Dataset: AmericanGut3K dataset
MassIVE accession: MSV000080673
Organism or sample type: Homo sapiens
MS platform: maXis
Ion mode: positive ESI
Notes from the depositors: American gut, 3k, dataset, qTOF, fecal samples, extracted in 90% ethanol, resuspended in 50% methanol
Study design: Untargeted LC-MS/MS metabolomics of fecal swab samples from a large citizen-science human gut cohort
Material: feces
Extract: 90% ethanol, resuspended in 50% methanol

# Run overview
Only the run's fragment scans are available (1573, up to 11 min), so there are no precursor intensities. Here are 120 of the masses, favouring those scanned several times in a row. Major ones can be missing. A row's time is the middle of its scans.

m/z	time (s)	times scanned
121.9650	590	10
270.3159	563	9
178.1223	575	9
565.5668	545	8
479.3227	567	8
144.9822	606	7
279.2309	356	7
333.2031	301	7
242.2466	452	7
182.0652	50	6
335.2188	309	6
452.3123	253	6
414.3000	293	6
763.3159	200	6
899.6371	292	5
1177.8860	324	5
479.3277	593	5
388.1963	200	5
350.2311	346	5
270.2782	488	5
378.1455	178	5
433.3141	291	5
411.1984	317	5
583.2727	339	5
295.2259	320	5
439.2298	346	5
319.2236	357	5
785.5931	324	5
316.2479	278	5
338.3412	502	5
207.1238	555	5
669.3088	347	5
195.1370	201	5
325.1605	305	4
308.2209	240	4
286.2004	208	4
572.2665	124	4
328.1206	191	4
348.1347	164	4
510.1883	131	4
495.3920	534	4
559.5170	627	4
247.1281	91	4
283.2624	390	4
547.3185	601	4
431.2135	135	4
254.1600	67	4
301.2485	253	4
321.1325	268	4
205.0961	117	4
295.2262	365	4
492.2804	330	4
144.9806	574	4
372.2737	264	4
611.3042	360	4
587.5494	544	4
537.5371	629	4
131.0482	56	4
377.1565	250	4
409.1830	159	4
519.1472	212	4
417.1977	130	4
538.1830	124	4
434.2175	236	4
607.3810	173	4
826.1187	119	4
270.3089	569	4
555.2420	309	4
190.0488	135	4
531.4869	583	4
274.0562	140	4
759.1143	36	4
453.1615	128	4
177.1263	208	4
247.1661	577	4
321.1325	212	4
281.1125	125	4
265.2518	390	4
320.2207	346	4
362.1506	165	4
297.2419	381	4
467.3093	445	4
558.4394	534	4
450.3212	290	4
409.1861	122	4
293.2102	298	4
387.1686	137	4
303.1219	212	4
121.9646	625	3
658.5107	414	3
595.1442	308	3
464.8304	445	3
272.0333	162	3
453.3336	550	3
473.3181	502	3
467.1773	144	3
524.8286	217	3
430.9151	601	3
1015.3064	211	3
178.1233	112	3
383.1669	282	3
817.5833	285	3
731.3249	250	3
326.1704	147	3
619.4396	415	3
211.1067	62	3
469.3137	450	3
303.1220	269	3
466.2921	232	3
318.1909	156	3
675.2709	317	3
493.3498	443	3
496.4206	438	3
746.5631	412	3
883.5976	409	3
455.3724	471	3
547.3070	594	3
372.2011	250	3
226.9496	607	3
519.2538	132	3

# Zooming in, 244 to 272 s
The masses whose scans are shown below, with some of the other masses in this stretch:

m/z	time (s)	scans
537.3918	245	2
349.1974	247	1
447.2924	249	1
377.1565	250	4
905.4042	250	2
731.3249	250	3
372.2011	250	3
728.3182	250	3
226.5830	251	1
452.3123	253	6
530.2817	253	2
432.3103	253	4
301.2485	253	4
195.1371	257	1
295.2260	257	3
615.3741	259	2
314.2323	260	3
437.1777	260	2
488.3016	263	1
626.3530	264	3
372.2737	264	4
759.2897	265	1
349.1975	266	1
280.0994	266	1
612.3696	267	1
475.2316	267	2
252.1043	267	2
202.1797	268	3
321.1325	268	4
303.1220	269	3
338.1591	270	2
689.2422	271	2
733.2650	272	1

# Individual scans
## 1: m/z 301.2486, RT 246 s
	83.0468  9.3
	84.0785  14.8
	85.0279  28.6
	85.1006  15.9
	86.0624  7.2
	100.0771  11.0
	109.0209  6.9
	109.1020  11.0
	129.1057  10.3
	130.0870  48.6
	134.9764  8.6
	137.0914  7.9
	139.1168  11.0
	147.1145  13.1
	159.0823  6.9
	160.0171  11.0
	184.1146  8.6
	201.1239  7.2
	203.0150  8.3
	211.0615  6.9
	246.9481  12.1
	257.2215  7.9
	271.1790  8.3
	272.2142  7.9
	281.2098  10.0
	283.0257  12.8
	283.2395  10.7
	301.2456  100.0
Best ion formula, uncertain: C16H33N2O3+. This scan alone may not settle the call.

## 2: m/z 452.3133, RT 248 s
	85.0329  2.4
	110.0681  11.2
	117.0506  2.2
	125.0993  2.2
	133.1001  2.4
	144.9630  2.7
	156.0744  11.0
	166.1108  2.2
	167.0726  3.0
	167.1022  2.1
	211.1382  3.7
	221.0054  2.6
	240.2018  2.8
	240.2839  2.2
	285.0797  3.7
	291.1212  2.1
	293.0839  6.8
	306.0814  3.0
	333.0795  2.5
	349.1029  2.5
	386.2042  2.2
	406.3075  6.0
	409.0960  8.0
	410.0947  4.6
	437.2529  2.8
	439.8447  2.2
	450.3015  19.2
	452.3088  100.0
Best ion formula, uncertain: C27H43NNaO3+. Another ion of the same compound would help confirm this.

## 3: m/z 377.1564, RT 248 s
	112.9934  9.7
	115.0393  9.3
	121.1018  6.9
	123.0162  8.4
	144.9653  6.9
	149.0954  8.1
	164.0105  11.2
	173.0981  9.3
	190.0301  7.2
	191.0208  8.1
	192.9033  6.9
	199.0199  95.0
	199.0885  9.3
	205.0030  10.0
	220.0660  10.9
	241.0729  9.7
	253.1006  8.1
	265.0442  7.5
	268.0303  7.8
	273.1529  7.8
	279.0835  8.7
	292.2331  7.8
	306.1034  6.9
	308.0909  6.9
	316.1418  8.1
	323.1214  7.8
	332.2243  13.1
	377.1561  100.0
C18H26NaO7+; most likely C18H26O7 as [M+Na]+. No structure assigned.
Structure candidates for C18H26O7 [M+Na]+, most likely first: 39% Propofol .beta.-Glucuronide, CC(C)c1cccc(C(C)C)c1OC1OC(C(=O)O)C(O)C(O)C1O; 61% other
Annotated peaks: 115.0393 C5H7O3+; 149.0954 C10H13O+; 199.0199 C6H8NaO6+ (loss of C12H18O); 377.1561 C18H26NaO7+ (precursor)

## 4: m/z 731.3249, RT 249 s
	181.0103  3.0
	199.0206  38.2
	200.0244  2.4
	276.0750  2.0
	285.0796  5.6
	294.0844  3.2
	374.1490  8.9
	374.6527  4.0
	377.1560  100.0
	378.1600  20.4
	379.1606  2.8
Comes out with scan 3, and together they fit one molecule, C18H26O7, as [M+Na]+ there and [2M+Na]+ here. So this ion is probably C36H52NaO14+.
Annotated peaks: 199.0206 C6H8NaO6+; 285.0796 C9H17O10+

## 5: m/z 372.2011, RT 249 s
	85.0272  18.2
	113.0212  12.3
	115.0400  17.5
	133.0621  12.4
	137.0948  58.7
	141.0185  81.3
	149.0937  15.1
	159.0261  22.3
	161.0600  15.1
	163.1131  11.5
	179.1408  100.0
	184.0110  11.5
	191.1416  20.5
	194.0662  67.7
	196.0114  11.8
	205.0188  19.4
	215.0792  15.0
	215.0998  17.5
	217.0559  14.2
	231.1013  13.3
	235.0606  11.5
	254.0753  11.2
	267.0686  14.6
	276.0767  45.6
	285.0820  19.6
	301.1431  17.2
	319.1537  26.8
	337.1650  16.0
Appears at about the same time as scan 3, and the two masses fit one molecule, C18H26O7, as [M+Na]+ there and [M+NH4]+ here. That would make the ion C18H30NO7+.

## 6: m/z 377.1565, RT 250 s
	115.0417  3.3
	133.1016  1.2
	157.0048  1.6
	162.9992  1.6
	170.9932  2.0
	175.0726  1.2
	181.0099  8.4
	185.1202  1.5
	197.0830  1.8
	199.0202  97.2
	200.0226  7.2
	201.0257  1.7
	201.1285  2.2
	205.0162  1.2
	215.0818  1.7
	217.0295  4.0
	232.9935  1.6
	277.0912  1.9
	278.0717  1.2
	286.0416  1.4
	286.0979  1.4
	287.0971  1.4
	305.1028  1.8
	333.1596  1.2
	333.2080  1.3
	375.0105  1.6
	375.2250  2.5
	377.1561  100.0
C18H26NaO7+; most likely C18H26O7 as [M+Na]+. No structure assigned.
Structure candidates for C18H26O7 [M+Na]+, most likely first: 21% Propofol .beta.-Glucuronide, CC(C)c1cccc(C(C)C)c1OC1OC(C(=O)O)C(O)C(O)C1O; 79% other
Annotated peaks: 181.0099 C6H6NaO5+ (loss of C12H20O2); 199.0202 C6H8NaO6+ (loss of C12H18O); 217.0295 C6H10NaO7+ (loss of C12H16); 377.1561 C18H26NaO7+ (precursor)

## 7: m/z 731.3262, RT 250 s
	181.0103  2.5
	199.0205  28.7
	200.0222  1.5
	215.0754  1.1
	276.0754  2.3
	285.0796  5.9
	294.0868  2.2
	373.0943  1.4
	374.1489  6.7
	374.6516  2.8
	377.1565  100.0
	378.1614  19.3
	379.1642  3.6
Appears at about the same time as scan 3, and together they fit one molecule, C18H26O7, as [M+Na]+ there and [2M+Na]+ here. So this ion is probably C36H52NaO14+.
Annotated peaks: 199.0205 C6H8NaO6+; 285.0796 C9H17O10+

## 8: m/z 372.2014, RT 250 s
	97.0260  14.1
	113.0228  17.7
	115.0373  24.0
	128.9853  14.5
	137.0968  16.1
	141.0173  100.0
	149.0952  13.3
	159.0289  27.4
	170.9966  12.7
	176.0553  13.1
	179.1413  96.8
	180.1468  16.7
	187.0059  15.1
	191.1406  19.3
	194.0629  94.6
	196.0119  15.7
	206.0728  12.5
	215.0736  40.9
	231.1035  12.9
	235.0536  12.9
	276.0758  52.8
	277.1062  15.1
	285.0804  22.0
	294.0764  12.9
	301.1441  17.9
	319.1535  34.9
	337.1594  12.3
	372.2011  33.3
Comes out with scan 3, and together they fit one molecule, C18H26O7, as [M+Na]+ there and [M+NH4]+ here. So this ion is probably C18H30NO7+.

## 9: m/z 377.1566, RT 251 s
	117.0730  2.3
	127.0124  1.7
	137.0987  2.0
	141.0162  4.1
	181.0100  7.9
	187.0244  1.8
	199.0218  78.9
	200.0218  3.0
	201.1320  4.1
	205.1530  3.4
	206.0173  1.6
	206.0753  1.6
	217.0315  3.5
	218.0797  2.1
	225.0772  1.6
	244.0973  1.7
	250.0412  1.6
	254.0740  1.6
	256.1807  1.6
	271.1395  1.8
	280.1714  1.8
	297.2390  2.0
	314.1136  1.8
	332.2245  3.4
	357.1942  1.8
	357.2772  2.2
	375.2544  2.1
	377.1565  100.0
Best ion formula, uncertain: C18H26NaO7+. Another ion of the same compound would help confirm this.
Annotated peaks: 181.0100 C6H6NaO5+ (loss of C12H20O2); 199.0218 C8H7O6+ (loss of C10H19NaO); 217.0315 C6H10NaO7+ (loss of C12H16); 377.1565 C18H26NaO7+ (precursor)

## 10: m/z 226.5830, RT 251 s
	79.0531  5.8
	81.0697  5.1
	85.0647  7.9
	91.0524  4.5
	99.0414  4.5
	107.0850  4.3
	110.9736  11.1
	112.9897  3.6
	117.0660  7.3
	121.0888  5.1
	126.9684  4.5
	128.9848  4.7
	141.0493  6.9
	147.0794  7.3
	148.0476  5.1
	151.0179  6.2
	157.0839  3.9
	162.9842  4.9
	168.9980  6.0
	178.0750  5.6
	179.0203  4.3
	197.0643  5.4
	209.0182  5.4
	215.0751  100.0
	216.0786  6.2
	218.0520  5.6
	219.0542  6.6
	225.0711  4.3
Formula: undetermined. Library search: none.

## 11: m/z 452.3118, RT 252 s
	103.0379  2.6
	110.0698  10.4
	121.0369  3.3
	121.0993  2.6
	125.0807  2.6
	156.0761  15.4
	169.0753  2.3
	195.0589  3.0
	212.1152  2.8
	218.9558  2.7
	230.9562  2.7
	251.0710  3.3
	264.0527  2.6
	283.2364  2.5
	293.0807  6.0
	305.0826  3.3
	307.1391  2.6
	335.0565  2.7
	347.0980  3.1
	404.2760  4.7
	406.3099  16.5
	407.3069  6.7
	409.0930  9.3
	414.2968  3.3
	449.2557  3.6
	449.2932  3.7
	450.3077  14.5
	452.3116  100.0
Best ion formula, uncertain: C24H42N3O5+. This scan alone may not settle the call.

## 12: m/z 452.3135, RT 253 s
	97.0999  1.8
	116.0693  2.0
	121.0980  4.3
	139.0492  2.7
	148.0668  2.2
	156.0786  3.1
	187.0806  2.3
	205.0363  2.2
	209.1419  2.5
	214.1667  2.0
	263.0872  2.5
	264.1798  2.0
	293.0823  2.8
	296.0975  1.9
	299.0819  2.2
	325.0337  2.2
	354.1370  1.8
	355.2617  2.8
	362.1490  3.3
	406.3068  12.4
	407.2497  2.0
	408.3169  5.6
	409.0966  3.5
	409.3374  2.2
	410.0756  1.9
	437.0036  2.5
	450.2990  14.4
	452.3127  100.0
Mass differences fit CH2O2 to 406.3068. Low-mass fragments fit 139.0492 C6H7N2O2+, 116.0693 C5H10NO2+, 97.0999 C7H13+. Formula: undetermined. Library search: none.

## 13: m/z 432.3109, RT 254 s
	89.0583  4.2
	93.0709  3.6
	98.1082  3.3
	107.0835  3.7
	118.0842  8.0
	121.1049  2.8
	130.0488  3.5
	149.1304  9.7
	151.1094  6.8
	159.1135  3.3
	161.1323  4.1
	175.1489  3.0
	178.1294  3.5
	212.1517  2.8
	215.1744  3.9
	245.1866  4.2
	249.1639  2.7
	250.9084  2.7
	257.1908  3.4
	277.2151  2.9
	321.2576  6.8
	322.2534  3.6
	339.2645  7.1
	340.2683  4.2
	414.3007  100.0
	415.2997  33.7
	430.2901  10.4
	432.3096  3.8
Ion formula C26H42NO4+; adduct and structure open.

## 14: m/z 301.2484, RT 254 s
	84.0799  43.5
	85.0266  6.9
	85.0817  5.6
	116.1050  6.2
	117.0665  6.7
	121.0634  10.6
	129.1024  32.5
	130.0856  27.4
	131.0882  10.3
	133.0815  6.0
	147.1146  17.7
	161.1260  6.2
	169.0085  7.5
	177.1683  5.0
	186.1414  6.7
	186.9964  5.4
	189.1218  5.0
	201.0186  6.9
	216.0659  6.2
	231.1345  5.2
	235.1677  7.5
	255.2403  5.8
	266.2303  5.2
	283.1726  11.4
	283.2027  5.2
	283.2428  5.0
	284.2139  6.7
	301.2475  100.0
[M+H]+ of C16H32N2O3; probably Lys-C10:0, CCCCCCCCCC(=O)NC(CCCCN)C(=O)O or a near isomer.

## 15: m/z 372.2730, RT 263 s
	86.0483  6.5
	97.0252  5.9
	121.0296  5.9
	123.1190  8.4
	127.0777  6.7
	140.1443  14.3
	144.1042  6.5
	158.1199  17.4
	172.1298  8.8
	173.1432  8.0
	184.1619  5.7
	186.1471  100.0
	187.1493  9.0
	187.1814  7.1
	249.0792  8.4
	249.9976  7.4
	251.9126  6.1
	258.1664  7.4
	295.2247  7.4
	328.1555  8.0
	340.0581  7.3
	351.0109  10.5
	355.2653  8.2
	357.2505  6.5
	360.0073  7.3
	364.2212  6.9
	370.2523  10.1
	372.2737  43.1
Best ion formula, uncertain: C20H38NO5+.
Annotated peaks: 186.1471 C10H20NO2+ (loss of C10H18O3); 295.2247 C18H31O3+ (loss of C2H7NO2); 372.2737 C20H38NO5+ (precursor)

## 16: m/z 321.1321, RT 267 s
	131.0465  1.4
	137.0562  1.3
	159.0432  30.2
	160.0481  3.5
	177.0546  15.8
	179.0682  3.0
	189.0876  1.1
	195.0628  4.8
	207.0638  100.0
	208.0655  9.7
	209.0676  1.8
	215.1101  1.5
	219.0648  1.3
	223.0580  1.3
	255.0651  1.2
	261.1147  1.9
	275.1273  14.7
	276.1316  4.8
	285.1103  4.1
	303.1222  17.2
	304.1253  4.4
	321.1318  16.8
Neutral formula C17H20O6 ([M+H]+); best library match mycophenolic acid, SMILES C(Cc1c(O)c2c(c(C)c1OC)COC2=O)=C(C)CCC(=O)O.
Annotated peaks: 159.0432 C10H7O2+ (loss of C7H14O4); 177.0546 C10H9O3+ (loss of C7H12O3); 179.0682 C10H11O3+ (loss of C7H10O3); 207.0638 C11H11O4+ (piece *Cc1c(O)c2c(c(C)c1OC)COC2=O); 223.0580 C11H11O5+ (loss of C6H10O); 275.1273 C16H19O4+ (loss of CH2O2); 285.1103 C17H17O4+ (loss of 2 H2O); 303.1222 C17H19O5+ (loss of H2O); 321.1318 C17H21O6+ (precursor)

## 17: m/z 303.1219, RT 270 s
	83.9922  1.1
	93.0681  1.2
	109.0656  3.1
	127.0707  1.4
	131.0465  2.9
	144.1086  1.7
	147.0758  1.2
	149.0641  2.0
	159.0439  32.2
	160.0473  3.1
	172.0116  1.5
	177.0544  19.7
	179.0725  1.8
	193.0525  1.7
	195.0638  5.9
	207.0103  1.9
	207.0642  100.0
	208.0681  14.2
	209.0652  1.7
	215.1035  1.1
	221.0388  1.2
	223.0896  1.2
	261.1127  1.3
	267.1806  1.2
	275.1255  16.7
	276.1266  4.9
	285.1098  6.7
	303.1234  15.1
Comes out with scan 16, and the two masses fit one molecule, C17H20O6, as [M+H]+ there and [M+H-H2O]+ here. [M+H-H2O]+ of C17H20O6; best candidate, uncertain: mycophenolic acid, COc1c(C)c2c(c(O)c1CC=C(C)CCC(=O)O)C(=O)OC2. Likely class: Isocoumarans.
Structure candidates for C17H20O6 [M+H-H2O]+, most likely first: 57% mycophenolic acid, COc1c(C)c2c(c(O)c1CC=C(C)CCC(=O)O)C(=O)OC2; 3% COc1c(C)c2c(c(O)c1CC=C(C)CCC(=O)O)CC(=O)O2; 40% other
Annotated peaks: 159.0439 C10H7O2+ (loss of C7H12O3); 177.0544 C10H9O3+ (loss of C7H10O2); 195.0638 C10H11O4+ (loss of C7H8O); 207.0642 C11H11O4+ (loss of C6H8O); 275.1255 C16H19O4+ (loss of CO); 285.1098 C17H17O4+ (loss of H2O); 303.1234 C17H19O5+ (precursor)

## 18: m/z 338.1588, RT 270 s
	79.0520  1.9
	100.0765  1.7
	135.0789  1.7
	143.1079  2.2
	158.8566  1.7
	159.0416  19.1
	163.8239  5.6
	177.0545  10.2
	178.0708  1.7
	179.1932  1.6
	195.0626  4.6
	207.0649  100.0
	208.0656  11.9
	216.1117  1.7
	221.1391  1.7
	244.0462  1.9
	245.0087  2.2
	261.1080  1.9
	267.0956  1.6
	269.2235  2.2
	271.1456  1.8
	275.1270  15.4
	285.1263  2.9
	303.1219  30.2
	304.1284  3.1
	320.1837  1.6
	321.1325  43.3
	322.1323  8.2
Elutes with scan 16, and the two masses fit one molecule, C17H20O6, as [M+H]+ there and [M+NH4]+ here. [M+NH4]+ of C17H20O6; best candidate, uncertain: mycophenolic acid, COc1c(C)c2c(c(O)c1CC=C(C)CCC(=O)O)C(=O)OC2. Likely class: Isocoumarans.
Structure candidates for C17H20O6 [M+NH4]+, most likely first: 60% mycophenolic acid, COc1c(C)c2c(c(O)c1CC=C(C)CCC(=O)O)C(=O)OC2; 10% COc1c(C)c2c(c(O)c1CC=C(C)CCC(=O)O)C(=O)CO2; 7% COc1c(C)c2c(c(O)c1CCC1(C)CCC(=O)O1)C(=O)OC2; 7% COc1c(C)c2c(c3c1CCC(C)(CCC(=O)O)O3)C(=O)OC2; 5% COc1c(C)c2c(c(O)c1CC=CCC(C)C(=O)O)C(=O)OC2; 11% other
Annotated peaks: 177.0545 C10H9O3+ (loss of C7H15NO3); 207.0649 C11H11O4+ (loss of C6H13NO2); 275.1270 C16H19O4+ (loss of CH5NO2); 303.1219 C17H19O5+ (loss of H2O + NH3); 321.1325 C17H21O6+ (loss of NH3)

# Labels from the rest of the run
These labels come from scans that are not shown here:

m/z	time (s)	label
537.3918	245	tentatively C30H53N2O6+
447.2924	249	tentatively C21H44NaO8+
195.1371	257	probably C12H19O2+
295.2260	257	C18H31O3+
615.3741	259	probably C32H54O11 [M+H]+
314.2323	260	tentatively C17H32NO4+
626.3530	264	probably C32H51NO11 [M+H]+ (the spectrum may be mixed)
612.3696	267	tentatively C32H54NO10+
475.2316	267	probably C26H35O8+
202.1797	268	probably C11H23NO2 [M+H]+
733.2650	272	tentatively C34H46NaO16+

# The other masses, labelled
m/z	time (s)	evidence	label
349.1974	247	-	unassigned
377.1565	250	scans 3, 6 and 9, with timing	probably [M+Na]+ of the molecule that gives 372.2011 (C18H26O7)
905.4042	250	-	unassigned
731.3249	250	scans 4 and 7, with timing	probably [2M+Na]+ of the molecule that gives 372.2011 (C18H26O7)
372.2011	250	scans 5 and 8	probably C18H26O7 [M+NH4]+
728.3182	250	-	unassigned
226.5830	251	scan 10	unassigned
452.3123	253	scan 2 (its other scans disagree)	tentatively C27H43NNaO3+
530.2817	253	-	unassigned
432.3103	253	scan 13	probably C26H42NO4+
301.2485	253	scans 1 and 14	likely Lys-C10:0 or an isomer, C16H32N2O3 [M+H]+
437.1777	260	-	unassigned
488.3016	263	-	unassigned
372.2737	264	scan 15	tentatively C20H38NO5+
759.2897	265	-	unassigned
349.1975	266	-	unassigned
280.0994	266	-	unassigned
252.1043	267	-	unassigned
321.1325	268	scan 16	putatively mycophenolic acid, C17H20O6 [M+H]+
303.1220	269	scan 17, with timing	probably [M+H-H2O]+ of the molecule that gives 321.1325 (putatively mycophenolic acid)
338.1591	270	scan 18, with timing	probably [M+NH4]+ of the molecule that gives 321.1325 (putatively mycophenolic acid)
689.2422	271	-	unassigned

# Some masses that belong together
- At 250 s, 3 masses probably come from one molecule, C18H26O7: 372.2011 [M+NH4]+, 377.1565 [M+Na]+ and 731.3249 [2M+Na]+.
- At 268 s, 3 masses probably come from one molecule, putatively mycophenolic acid (C17H20O6): 321.1325 [M+H]+, 338.1591 [M+NH4]+ and 303.1220 [M+H-H2O]+.